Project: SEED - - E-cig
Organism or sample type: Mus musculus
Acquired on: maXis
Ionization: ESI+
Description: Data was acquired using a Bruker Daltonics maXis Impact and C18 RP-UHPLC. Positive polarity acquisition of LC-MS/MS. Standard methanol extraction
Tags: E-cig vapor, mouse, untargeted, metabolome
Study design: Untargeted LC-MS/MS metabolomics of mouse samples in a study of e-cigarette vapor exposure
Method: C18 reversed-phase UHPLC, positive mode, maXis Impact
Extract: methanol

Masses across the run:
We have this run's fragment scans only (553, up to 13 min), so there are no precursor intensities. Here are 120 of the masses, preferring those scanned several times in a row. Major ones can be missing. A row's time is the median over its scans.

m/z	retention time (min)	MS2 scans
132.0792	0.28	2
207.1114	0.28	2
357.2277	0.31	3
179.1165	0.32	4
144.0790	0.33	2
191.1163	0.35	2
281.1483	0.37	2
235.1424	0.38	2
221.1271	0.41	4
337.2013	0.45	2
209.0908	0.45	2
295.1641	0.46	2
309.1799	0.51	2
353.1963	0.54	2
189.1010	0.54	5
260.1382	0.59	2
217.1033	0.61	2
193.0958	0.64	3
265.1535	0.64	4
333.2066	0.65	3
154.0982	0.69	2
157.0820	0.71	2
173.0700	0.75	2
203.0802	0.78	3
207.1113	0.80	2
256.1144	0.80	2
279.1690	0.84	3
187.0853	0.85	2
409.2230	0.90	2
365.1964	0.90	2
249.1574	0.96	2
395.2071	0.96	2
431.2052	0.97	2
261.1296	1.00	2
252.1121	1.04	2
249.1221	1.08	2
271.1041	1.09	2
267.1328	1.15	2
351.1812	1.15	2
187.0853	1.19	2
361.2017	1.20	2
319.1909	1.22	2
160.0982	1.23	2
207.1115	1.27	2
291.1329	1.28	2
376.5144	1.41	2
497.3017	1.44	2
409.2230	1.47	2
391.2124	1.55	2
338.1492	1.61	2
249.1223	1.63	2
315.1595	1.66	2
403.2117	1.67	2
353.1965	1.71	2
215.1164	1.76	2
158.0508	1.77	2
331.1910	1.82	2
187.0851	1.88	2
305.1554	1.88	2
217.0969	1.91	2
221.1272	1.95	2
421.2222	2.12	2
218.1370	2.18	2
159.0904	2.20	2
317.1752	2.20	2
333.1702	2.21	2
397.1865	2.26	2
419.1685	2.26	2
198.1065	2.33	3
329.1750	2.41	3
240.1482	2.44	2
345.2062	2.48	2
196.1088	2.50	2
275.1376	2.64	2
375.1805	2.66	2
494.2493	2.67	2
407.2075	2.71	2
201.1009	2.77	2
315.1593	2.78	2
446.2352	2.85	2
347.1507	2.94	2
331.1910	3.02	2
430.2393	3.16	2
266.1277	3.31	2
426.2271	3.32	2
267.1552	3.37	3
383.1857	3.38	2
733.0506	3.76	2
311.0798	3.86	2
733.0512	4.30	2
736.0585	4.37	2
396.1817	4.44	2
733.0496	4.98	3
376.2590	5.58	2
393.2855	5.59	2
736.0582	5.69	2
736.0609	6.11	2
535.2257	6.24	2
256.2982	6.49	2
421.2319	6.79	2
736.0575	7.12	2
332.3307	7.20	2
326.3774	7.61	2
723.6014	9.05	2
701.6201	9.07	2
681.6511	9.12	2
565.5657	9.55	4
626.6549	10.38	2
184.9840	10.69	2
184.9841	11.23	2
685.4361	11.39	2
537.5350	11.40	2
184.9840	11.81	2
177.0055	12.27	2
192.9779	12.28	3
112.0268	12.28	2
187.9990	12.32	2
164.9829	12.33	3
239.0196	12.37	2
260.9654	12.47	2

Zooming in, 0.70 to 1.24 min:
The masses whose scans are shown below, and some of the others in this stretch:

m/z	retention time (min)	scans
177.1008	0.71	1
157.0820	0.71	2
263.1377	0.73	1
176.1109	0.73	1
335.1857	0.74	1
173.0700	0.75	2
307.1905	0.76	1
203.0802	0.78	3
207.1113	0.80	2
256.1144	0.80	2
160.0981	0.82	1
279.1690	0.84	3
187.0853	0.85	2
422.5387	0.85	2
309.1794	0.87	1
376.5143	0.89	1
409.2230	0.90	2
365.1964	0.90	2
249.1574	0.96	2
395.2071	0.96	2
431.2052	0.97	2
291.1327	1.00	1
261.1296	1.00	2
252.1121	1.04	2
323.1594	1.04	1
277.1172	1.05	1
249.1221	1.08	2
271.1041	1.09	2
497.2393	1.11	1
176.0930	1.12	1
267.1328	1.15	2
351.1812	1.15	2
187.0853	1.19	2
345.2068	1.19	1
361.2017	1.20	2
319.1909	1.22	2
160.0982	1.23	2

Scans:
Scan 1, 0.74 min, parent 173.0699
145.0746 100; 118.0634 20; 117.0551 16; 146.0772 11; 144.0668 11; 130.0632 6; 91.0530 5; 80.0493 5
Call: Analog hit: Fuberidazole | c1coc(-c2nc3ccccc3[nH]2)c1 | [M+H]+ | delta -12.0000 | -C. (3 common, 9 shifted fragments) Likely C10H8N2O, observed as [M+H]+. The link is tentative.
Fragment ions:
  145.0746: C9H9N2+
  144.0668: C9H8N2+•
  118.0634: C8H8N+
  117.0551: C8H7N+•
  80.0493: C5H6N+

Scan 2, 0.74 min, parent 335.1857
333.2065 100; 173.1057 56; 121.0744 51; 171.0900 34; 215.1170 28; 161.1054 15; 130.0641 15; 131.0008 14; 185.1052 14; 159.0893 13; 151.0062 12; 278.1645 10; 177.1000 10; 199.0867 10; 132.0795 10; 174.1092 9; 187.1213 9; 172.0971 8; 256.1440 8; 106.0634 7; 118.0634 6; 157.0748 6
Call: By mass alone: 173.1057 C11H13N2+, 161.1054 C10H13N2+, 157.0748 C10H9N2+, 121.0744 C7H9N2+, 118.0634 C8H8N+, 106.0634 C7H8N+.

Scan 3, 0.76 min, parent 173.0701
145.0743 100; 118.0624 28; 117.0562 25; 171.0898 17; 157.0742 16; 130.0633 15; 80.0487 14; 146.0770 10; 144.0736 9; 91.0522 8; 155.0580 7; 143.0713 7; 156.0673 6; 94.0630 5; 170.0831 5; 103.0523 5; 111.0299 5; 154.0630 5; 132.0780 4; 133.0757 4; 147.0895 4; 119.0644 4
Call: C10H9N2O+; most likely C10H8N2O as [M+H]+. No structure assigned. (p = 0.92).
Fragment ions:
  155.0580: C10H7N2+
  145.0743: C9H9N2+
  117.0562: C8H7N+•
  103.0523: C8H7+
  80.0487: C5H6N+

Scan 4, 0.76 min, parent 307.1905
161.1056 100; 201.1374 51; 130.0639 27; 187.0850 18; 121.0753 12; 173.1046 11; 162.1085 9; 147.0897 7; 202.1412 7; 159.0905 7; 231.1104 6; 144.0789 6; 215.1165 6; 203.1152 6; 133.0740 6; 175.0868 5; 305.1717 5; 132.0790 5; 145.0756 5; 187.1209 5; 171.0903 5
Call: By mass alone: 173.1046 C11H13N2+, 161.1056 C10H13N2+, 147.0897 C9H11N2+, 144.0789 C10H10N+, 133.0740 C8H9N2+. Ranked ion formulas (unconfirmed): C18H28ClN2+, score 0.09.

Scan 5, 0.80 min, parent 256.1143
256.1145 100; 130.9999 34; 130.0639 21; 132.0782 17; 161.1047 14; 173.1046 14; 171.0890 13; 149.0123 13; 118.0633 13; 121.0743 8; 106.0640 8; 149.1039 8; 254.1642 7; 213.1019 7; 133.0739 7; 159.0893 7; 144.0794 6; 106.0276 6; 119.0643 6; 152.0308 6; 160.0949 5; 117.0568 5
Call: By mass alone: 161.1047 C10H13N2+, 144.0794 C10H10N+, 133.0739 C8H9N2+, 121.0743 C7H9N2+, 118.0633 C8H8N+, 106.0640 C7H8N+.

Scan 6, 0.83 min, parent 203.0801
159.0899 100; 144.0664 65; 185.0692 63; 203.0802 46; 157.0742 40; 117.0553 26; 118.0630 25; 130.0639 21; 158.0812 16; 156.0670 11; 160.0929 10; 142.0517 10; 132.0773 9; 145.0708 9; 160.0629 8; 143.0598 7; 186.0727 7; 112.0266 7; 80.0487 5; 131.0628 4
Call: C11H11N2O2+; most likely C11H10N2O2 as [M+H]+. No structure assigned. This scan alone may not settle the call. (p = 0.81).
Fragment ions:
  203.0802: C11H11N2O2+ precursor
  185.0692: C11H9N2O+
  158.0812: C10H10N2+•
  157.0742: C10H9N2+
  156.0670: C10H8N2+•
  144.0664: C9H8N2+•
  118.0630: C8H8N+
  117.0553: C8H7N+•
  80.0487: C5H6N+

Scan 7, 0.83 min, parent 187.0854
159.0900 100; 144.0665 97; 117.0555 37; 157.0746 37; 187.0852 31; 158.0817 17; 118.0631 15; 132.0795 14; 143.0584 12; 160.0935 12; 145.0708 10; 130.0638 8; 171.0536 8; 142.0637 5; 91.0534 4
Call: C11H11N2O+; most likely C11H10N2O as [M+H]+. No structure assigned. (p = 0.99).
Possible structures for C11H10N2O [M+H]+ (probability):
  1-methyl-5-pyridin-3-ylpyrrole-2-carbaldehyde, Cn1c(C=O)ccc1-c1cccnc1 0.27
  not listed 0.73
Fragment ions:
  187.0852: C11H11N2O+ precursor
  171.0536: C10H7N2O+
  158.0817: C10H10N2+•
  157.0746: C10H9N2+
  144.0665: C9H8N2+•
  143.0584: C9H7N2+
  142.0637: C10H8N+
  118.0631: C8H8N+
  117.0555: C8H7N+•
  91.0534: C7H7+

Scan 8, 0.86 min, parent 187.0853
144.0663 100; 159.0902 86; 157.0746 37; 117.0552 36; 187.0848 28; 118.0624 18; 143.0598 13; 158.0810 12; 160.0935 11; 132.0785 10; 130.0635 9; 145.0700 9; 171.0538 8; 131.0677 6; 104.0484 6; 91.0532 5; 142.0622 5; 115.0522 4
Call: The ion is C11H11N2O+. (p = 1.00).
Fragment ions:
  187.0848: C11H11N2O+ precursor
  171.0538: C10H7N2O+
  157.0746: C10H9N2+
  144.0663: C9H8N2+•
  143.0598: C9H7N2+
  117.0552: C8H7N+•
  115.0522: C9H7+
  104.0484: C7H6N+
  91.0532: C7H7+

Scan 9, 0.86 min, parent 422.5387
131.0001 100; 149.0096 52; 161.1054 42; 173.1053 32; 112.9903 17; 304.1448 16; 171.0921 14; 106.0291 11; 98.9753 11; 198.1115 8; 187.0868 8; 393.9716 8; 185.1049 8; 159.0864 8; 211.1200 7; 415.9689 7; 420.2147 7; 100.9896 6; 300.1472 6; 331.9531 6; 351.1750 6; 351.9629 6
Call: By mass alone: 173.1053 C11H13N2+, 161.1054 C10H13N2+.

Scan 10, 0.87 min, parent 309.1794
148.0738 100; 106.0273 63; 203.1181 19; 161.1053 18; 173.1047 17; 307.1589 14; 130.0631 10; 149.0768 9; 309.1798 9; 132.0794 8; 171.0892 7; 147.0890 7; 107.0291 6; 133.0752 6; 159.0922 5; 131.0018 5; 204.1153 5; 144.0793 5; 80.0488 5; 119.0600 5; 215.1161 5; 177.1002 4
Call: By mass alone: 173.1047 C11H13N2+, 161.1053 C10H13N2+, 144.0793 C10H10N+.

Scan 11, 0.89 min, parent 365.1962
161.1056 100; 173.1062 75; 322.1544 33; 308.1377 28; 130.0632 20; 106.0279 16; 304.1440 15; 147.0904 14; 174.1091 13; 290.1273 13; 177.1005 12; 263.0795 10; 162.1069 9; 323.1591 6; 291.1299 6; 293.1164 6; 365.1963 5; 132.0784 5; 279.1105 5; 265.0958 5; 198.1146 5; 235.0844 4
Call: By mass alone: 161.1056 C10H13N2+, 147.0904 C9H11N2+. Ranked ion formulas (unconfirmed): C20H30ClN2O2+, score 0.09.

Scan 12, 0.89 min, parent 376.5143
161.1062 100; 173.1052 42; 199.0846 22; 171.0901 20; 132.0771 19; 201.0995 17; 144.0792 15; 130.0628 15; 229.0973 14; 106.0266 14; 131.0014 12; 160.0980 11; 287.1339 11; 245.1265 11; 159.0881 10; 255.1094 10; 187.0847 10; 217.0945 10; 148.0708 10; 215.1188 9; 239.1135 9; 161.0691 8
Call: By mass alone: 173.1052 C11H13N2+, 144.0792 C10H10N+.

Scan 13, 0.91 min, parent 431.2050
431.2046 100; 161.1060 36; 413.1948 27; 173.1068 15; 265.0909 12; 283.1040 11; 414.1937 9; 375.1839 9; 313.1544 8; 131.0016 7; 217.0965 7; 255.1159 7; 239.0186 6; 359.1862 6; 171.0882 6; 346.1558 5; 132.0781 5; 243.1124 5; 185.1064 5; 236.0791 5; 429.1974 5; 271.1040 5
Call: Mass differences fit H2O to 413.1948. By mass alone: 161.1060 C10H13N2+.

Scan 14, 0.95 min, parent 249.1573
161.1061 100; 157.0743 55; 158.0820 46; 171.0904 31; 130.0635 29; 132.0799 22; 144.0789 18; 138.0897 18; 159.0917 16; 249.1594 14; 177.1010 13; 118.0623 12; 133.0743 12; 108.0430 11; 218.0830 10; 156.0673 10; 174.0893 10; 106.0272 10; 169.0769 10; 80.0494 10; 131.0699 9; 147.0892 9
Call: Best ion formula, uncertain: C14H21N2O2+. (p = 0.53).
Fragment ions:
  249.1594: C14H21N2O2+ precursor
  177.1010: C10H13N2O+
  174.0893: C11H12NO+
  161.1061: C10H13N2+
  158.0820: C10H10N2+•
  147.0892: C9H11N2+
  144.0789: C10H10N+
  138.0897: C8H12NO+
  133.0743: C8H9N2+
  108.0430: C6H6NO+
  106.0272: C6H4NO+
  80.0494: C5H6N+

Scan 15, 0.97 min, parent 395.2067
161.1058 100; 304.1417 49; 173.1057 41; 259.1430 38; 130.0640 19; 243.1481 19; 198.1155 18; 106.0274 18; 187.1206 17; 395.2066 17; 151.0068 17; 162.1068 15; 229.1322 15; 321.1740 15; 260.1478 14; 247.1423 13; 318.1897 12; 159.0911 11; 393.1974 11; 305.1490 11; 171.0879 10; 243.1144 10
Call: By mass alone: 173.1057 C11H13N2+, 161.1058 C10H13N2+.

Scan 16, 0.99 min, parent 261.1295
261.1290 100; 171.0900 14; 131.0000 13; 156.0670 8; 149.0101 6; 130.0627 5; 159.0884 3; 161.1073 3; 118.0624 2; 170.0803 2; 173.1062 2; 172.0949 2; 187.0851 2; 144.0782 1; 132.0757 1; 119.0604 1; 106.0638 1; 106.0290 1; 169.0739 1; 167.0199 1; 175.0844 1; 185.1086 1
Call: By mass alone: 106.0638 C7H8N+.

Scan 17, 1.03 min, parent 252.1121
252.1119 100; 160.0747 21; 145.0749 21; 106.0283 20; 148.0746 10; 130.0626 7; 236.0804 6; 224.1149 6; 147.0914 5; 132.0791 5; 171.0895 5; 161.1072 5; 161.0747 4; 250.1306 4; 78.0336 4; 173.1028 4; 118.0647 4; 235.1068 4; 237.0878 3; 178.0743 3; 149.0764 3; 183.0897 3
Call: By mass alone: 145.0749 C9H9N2+, 78.0336 C5H4N+. Ranked ion formulas (unconfirmed): C15H14N3O+, score 0.21.

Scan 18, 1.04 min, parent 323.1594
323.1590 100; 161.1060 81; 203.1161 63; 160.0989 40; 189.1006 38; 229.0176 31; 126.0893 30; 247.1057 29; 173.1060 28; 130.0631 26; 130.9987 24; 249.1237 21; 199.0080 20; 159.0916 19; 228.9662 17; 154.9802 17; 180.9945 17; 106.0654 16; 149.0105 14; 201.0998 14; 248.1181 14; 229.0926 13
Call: By mass alone: 161.1060 C10H13N2+.

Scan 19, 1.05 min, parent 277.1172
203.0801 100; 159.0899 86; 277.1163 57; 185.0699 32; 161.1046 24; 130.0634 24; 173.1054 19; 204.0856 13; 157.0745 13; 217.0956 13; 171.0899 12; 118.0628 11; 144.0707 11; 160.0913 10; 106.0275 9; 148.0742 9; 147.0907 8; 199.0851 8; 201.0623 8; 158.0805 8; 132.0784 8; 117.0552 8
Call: Probably not a sample metabolite as such: calcium adduct ion, CaC11H22N2O2Na+. (p = 0.50)

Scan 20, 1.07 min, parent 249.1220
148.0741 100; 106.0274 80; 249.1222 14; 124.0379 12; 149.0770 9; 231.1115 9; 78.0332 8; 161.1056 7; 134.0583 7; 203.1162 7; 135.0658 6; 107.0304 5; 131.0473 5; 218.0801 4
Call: C13H17N2O3+; most likely C13H16N2O3 as [M+H]+. No structure assigned. (p = 0.73).
Fragment ions:
  249.1222: C13H17N2O3+ precursor
  203.1162: C12H15N2O+
  161.1056: C10H13N2+
  148.0741: C9H10NO+
  134.0583: C8H8NO+
  131.0473: C9H7O+
  124.0379: C6H6NO2+
  106.0274: C6H4NO+
  78.0332: C5H4N+

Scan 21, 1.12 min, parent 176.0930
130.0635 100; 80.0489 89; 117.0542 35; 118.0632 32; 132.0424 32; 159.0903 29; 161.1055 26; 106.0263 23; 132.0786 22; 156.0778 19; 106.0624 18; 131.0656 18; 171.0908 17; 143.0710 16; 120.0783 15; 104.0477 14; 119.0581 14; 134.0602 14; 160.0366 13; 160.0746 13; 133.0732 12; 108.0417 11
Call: By mass alone: 118.0632 C8H8N+, 104.0477 C7H6N+.

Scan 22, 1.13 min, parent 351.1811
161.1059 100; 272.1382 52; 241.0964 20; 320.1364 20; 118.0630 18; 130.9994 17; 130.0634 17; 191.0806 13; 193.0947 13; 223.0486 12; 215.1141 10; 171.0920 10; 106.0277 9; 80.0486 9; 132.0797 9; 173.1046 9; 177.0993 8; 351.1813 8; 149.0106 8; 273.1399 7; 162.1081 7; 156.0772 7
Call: By mass alone: 173.1046 C11H13N2+, 161.1059 C10H13N2+, 118.0630 C8H8N+, 80.0486 C5H6N+. Ranked ion formulas (unconfirmed): C19H28ClN2O2+, score 0.09.

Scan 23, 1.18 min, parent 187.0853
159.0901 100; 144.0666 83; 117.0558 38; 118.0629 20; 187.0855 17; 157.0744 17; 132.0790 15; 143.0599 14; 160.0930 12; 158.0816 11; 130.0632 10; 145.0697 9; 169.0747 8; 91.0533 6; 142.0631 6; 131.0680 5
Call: C11H11N2O+; most likely C11H10N2O as [M+H]+. No structure assigned. (p = 0.99).
Possible structures for C11H10N2O [M+H]+ (probability):
  1-methyl-5-pyridin-3-ylpyrrole-2-carbaldehyde, Cn1c(C=O)ccc1-c1cccnc1 0.27
  not listed 0.73
Fragment ions:
  187.0855: C11H11N2O+ precursor
  169.0747: C11H9N2+
  158.0816: C10H10N2+•
  157.0744: C10H9N2+
  144.0666: C9H8N2+•
  142.0631: C10H8N+
  118.0629: C8H8N+
  117.0558: C8H7N+•
  91.0533: C7H7+

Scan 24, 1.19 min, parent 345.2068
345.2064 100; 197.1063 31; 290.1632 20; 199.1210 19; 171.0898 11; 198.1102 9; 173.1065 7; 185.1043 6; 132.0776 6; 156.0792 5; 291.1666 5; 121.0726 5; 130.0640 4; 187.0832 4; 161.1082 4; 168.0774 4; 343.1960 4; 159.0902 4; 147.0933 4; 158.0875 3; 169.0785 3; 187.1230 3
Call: Probably not a sample metabolite as such: calcium adduct ion, CaC18H31N3O+. (p = 0.51)

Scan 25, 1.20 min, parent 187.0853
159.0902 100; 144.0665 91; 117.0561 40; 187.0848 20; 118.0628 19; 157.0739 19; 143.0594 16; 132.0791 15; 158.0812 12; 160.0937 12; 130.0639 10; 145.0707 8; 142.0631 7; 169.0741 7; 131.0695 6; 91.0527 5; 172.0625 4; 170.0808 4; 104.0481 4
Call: C11H11N2O+; most likely C11H10N2O as [M+H]+. No structure assigned. (p = 0.99).
Possible structures for C11H10N2O [M+H]+ (probability):
  1-methyl-5-pyridin-3-ylpyrrole-2-carbaldehyde, Cn1c(C=O)ccc1-c1cccnc1 0.27
  not listed 0.73
Fragment ions:
  187.0848: C11H11N2O+ precursor
  169.0741: C11H9N2+
  158.0812: C10H10N2+•
  157.0739: C10H9N2+
  144.0665: C9H8N2+•
  143.0594: C9H7N2+
  142.0631: C10H8N+
  118.0628: C8H8N+
  117.0561: C8H7N+•
  104.0481: C7H6N+
  91.0527: C7H7+

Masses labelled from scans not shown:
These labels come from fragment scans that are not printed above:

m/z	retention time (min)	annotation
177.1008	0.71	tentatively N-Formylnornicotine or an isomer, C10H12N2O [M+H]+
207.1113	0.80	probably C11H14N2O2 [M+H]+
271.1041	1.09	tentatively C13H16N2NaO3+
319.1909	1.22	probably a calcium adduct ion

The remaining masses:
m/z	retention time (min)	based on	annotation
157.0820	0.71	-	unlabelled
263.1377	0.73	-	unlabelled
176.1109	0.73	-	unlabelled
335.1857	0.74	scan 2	unlabelled
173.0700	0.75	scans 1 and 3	probably C10H8N2O [M+H]+
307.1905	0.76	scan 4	unlabelled
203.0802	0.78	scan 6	probably C11H10N2O2 [M+H]+
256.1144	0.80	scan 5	unlabelled
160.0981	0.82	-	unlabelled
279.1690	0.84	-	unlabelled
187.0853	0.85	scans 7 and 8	probably C11H10N2O [M+H]+
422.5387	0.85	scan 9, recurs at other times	unlabelled (perhaps background, or a peak's tail)
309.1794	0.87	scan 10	unlabelled
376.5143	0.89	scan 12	unlabelled
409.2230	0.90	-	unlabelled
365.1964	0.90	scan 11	unlabelled
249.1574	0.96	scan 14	tentatively C14H21N2O2+
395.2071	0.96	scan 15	unlabelled
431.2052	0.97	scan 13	unlabelled
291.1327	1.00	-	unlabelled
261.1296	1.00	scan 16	unlabelled
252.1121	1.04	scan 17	unlabelled
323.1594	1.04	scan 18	unlabelled
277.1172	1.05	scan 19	probably a calcium adduct ion
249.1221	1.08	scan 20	probably C13H16N2O3 [M+H]+
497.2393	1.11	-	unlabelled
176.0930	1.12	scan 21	unlabelled
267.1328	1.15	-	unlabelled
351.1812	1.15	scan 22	unlabelled
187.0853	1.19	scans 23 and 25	probably C11H10N2O [M+H]+
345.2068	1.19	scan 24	probably a calcium adduct ion
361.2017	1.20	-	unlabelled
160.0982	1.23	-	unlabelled